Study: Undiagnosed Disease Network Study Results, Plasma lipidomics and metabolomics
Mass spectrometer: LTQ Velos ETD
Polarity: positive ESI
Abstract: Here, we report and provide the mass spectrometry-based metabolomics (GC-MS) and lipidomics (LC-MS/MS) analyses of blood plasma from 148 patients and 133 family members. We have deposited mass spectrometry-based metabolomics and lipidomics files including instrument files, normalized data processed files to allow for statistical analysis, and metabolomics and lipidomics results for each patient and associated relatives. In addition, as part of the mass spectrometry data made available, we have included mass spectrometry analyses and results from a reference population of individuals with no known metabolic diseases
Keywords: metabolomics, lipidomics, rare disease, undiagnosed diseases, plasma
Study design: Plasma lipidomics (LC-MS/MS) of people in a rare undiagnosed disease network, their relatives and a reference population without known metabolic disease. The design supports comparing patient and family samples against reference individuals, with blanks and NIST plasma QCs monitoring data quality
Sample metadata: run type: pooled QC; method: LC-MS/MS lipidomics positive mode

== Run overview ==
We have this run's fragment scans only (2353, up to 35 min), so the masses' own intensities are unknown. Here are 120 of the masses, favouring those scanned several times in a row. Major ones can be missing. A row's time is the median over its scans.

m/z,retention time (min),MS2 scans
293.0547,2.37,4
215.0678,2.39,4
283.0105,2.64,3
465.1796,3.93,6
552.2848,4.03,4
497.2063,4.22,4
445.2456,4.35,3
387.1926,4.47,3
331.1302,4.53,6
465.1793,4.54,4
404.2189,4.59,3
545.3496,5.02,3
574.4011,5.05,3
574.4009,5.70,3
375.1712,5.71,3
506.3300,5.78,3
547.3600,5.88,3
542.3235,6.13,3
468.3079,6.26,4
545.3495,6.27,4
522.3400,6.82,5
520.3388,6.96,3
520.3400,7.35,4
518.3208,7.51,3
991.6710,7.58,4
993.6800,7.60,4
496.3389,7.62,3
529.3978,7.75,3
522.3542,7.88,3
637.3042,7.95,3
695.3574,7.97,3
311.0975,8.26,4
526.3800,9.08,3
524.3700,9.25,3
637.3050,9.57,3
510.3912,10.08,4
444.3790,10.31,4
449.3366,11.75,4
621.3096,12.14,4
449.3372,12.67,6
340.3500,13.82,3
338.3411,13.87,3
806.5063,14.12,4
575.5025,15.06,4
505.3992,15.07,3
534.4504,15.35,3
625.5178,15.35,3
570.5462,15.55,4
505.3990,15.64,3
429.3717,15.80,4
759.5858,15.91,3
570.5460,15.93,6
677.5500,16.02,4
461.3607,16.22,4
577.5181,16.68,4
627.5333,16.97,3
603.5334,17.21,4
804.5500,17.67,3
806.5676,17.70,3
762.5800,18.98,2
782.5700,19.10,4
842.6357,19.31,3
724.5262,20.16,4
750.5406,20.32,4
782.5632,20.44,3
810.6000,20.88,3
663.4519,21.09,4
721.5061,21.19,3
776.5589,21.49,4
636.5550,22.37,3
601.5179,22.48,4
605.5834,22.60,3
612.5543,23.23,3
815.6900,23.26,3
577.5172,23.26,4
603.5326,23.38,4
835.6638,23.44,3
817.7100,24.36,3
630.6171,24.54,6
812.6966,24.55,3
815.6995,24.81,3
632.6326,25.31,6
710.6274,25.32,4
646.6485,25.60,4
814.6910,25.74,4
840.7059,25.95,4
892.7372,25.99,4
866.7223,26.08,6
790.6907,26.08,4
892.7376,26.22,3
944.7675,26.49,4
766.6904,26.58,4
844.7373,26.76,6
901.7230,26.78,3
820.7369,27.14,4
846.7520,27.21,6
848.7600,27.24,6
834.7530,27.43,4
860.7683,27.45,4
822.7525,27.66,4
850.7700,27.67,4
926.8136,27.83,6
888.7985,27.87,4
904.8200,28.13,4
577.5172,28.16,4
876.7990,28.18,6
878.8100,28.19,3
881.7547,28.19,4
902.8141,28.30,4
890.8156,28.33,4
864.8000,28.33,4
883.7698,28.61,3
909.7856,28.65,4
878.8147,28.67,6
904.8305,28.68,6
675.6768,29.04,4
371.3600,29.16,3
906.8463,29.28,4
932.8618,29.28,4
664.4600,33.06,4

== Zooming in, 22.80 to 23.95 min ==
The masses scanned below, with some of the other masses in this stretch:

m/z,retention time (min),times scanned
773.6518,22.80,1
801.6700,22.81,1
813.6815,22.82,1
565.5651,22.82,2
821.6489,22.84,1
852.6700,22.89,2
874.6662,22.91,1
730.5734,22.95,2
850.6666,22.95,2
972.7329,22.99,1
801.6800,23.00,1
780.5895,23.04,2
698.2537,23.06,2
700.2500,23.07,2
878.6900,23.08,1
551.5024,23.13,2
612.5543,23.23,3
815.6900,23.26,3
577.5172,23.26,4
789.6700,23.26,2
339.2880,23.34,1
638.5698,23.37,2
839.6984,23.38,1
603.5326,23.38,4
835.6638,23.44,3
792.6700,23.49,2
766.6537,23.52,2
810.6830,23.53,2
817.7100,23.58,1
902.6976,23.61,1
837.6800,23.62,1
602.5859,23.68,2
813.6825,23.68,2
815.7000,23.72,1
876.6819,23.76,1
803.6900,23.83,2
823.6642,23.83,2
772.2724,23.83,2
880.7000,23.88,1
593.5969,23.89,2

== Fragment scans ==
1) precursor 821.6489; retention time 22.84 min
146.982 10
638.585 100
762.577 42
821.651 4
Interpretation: Ion C46H91N2NaO6P+, likely [M+Na]+ of C46H91N2O6P; structure open. Likely class: Sphingolipids.
Peaks: 146.982 C2H5NaO4P+; 762.577 C43H82NNaO6P+ loss of C3H9N; 821.651 precursor

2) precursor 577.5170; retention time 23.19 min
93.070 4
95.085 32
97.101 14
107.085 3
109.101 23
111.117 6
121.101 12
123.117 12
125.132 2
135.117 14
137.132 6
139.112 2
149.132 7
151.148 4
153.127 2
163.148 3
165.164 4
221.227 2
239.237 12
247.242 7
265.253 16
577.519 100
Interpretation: The ion is C37H69O4+. Likely class: Glycerolipids.
Peaks: 93.070 C7H9+; 95.085 C7H11+; 97.101 C7H13+; 107.085 C8H11+; 109.101 C8H13+; 111.117 C8H15+; 121.101 C9H13+; 123.117 C9H15+; 125.132 C9H17+; 135.117 C10H15+; 137.132 C10H17+; 139.112 C9H15O+; 149.132 C11H17+; 151.148 C11H19+; 153.127 C10H17O+; 163.148 C12H19+; 165.164 C12H21+; 221.227 C16H29+; 239.237 C16H31O+; 247.242 C18H31+; 265.253 C18H33O+; 577.519 precursor

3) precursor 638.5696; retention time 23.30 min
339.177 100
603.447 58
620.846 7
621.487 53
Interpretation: The ion is C39H76NO5+. A better scan would help confirm this. Some main peaks are unassigned, so the spectrum may be mixed.

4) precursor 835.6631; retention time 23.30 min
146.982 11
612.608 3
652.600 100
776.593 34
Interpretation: [M+Na]+ of SM 42:2;O2, C47H93N2O6P.
Peaks: 146.982 C2H5NaO4P+; 776.593 C44H84NNaO6P+ loss of C3H9N

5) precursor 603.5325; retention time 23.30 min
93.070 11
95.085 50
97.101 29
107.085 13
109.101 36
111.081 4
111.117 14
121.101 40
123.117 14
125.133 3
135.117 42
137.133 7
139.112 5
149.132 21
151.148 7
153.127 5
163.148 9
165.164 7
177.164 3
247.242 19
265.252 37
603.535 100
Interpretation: Ion C39H71O4+, likely [M+H-H2O]+ of C39H72O5; structure open. Likely class: Glycerolipids.
Peaks: 93.070 C7H9+; 95.085 C7H11+; 97.101 C7H13+; 107.085 C8H11+; 109.101 C8H13+; 111.081 C7H11O+; 111.117 C8H15+; 121.101 C9H13+; 123.117 C9H15+; 125.133 C9H17+; 135.117 C10H15+; 137.133 C10H17+; 139.112 C9H15O+; 149.132 C11H17+; 151.148 C11H19+; 153.127 C10H17O+; 163.148 C12H19+; 165.164 C12H21+; 177.164 C13H21+; 247.242 C18H31+; 265.252 C18H33O+; 603.535 precursor

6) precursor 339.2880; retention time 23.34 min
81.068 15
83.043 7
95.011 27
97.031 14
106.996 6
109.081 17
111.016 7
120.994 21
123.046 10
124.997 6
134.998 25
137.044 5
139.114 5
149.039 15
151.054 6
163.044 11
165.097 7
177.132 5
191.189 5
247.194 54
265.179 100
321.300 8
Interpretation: Ion formula probably C21H39O3+. A better scan would help confirm this. Some main peaks are unassigned, so the spectrum may be mixed.

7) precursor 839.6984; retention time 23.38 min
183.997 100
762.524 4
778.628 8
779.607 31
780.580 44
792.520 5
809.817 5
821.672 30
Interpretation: The ion is C49H96N2O6P+. A better scan would help confirm this. Some main peaks are unassigned, so the spectrum may be mixed.

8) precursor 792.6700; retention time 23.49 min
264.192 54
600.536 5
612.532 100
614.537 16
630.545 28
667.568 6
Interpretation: Likely the lipid HexCer 42:2;O2 (C48H91NO8, [M+H-H2O]+). A better scan would help confirm this.
Peaks: 600.536 C39H70NO3+; 630.545 C40H72NO4+

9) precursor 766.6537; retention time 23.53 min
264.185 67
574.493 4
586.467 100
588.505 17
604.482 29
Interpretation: The ion is C46H88NO7+. A better scan would help confirm this.

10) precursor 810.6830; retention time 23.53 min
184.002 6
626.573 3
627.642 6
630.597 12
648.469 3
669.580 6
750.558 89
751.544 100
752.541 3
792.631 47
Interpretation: Ion formula probably C48H92NO8+. A better scan would help confirm this. Some main peaks are unassigned, so the spectrum may be mixed.

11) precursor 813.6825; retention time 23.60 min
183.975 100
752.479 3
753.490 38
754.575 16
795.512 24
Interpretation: Ion formula probably C47H94N2O6P+. A better scan would help confirm this.

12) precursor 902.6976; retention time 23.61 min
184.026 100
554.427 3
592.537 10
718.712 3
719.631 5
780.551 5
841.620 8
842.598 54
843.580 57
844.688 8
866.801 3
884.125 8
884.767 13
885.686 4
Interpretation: Ion formula probably C54H97NO7P+. A better scan would help confirm this.

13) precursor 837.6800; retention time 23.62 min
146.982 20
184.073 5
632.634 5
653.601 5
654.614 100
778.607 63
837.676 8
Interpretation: Likely the lipid SM 42:1;O2 (C47H95N2O6P, [M+Na]+).
Peaks: 146.982 C2H5NaO4P+; 654.614 C42H81NNaO2+; 778.607 C44H86NNaO6P+ loss of C3H9N; 837.676 precursor

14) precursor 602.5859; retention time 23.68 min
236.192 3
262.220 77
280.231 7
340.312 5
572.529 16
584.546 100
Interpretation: The ion is C40H76NO2+. A better scan would help confirm this. Some main peaks are unassigned, so the spectrum may be mixed.

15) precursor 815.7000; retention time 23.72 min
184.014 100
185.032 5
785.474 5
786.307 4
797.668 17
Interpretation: Ion formula probably C47H96N2O6P+. A better scan would help confirm this.

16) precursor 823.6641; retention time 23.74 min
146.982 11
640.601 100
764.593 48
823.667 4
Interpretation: Ion C46H93N2NaO6P+, likely [M+Na]+ of C46H93N2O6P; structure open. Likely class: Sphingolipids.
Peaks: 146.982 C2H5NaO4P+; 764.593 C43H84NNaO6P+ loss of C3H9N; 823.667 precursor

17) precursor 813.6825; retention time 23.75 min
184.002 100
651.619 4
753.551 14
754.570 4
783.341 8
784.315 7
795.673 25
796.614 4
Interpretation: Ion formula probably C47H94N2O6P+. A better scan would help confirm this.

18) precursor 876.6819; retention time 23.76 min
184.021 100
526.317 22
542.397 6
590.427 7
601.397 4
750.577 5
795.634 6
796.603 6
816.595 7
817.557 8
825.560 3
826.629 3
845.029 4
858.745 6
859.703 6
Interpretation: Ion formula probably C52H95NO7P+. A better scan would help confirm this. Some main peaks are unassigned, so the spectrum may be mixed.

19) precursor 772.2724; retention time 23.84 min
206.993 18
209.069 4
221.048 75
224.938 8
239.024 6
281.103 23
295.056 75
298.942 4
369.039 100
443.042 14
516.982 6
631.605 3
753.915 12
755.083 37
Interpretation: Likely siloxane background ion. A better scan would help confirm this.

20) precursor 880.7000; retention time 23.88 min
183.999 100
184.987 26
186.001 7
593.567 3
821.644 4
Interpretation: Ion formula probably C52H97NO7P+. The selected precursor is its M+2 isotope peak.

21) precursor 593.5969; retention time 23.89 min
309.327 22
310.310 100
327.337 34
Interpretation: Likely CCCCCCCCCCCCCCCCCC(=O)NCCNC(=O)CCCCCCCCCCCCCCCCC or a close isomer (C38H76N2O2, [M+H]+). Likely class: Fatty Acyls.
Peaks: 309.327 C20H41N2+; 310.310 C20H40NO+; 327.337 C20H43N2O+

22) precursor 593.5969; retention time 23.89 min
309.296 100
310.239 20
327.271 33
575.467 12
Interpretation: The ion is C38H77N2O2+. A better scan would help confirm this. Some main peaks are unassigned, so the spectrum may be mixed.

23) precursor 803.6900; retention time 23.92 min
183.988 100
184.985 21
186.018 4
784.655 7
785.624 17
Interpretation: Ion formula probably C46H94N2O6P+. The selected precursor is its M+2 isotope peak.

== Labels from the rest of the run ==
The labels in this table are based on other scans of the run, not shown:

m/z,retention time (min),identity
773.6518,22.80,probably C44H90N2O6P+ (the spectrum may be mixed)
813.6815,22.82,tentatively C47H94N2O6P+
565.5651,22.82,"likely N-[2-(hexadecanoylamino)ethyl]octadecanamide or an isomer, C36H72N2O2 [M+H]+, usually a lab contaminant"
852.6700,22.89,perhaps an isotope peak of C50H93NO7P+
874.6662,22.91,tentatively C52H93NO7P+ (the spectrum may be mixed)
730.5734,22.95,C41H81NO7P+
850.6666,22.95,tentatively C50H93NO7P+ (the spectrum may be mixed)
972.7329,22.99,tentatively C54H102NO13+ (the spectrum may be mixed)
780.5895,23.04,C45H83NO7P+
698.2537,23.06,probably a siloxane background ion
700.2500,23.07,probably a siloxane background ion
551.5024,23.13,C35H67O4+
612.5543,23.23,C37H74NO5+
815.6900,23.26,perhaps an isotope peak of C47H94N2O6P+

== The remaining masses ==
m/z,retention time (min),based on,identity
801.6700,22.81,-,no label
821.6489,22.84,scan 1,probably C46H91N2O6P [M+Na]+
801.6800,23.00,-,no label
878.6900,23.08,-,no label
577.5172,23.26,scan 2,C37H69O4+
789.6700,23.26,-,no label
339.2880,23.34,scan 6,tentatively C21H39O3+ (the spectrum may be mixed)
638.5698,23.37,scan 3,probably C39H76NO5+ (the spectrum may be mixed)
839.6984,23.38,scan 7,probably C49H96N2O6P+ (the spectrum may be mixed)
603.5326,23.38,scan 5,probably C39H72O5 [M+H-H2O]+
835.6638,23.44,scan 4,"SM 42:2;O2, C47H93N2O6P [M+Na]+"
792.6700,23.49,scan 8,"likely HexCer 42:2;O2, C48H91NO8 [M+H-H2O]+"
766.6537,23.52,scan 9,probably C46H88NO7+
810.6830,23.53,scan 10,tentatively C48H92NO8+ (the spectrum may be mixed)
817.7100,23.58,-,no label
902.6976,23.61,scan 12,tentatively C54H97NO7P+
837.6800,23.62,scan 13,"likely SM 42:1;O2, C47H95N2O6P [M+Na]+"
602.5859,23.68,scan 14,probably C40H76NO2+ (the spectrum may be mixed)
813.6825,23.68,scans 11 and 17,tentatively C47H94N2O6P+
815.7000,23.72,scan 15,tentatively C47H96N2O6P+
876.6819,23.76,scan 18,tentatively C52H95NO7P+ (the spectrum may be mixed)
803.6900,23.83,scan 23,perhaps an isotope peak of C46H94N2O6P+
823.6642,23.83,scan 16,probably C46H93N2O6P [M+Na]+
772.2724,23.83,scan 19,probably a siloxane background ion
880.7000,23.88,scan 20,perhaps an isotope peak of C52H97NO7P+
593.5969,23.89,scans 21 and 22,"likely CCCCCCCCCCCCCCCCCC(=O)NCCNC(=O)CCCCCCCCCCCCCCCCC or an isomer, C38H76N2O2 [M+H]+, usually a lab contaminant"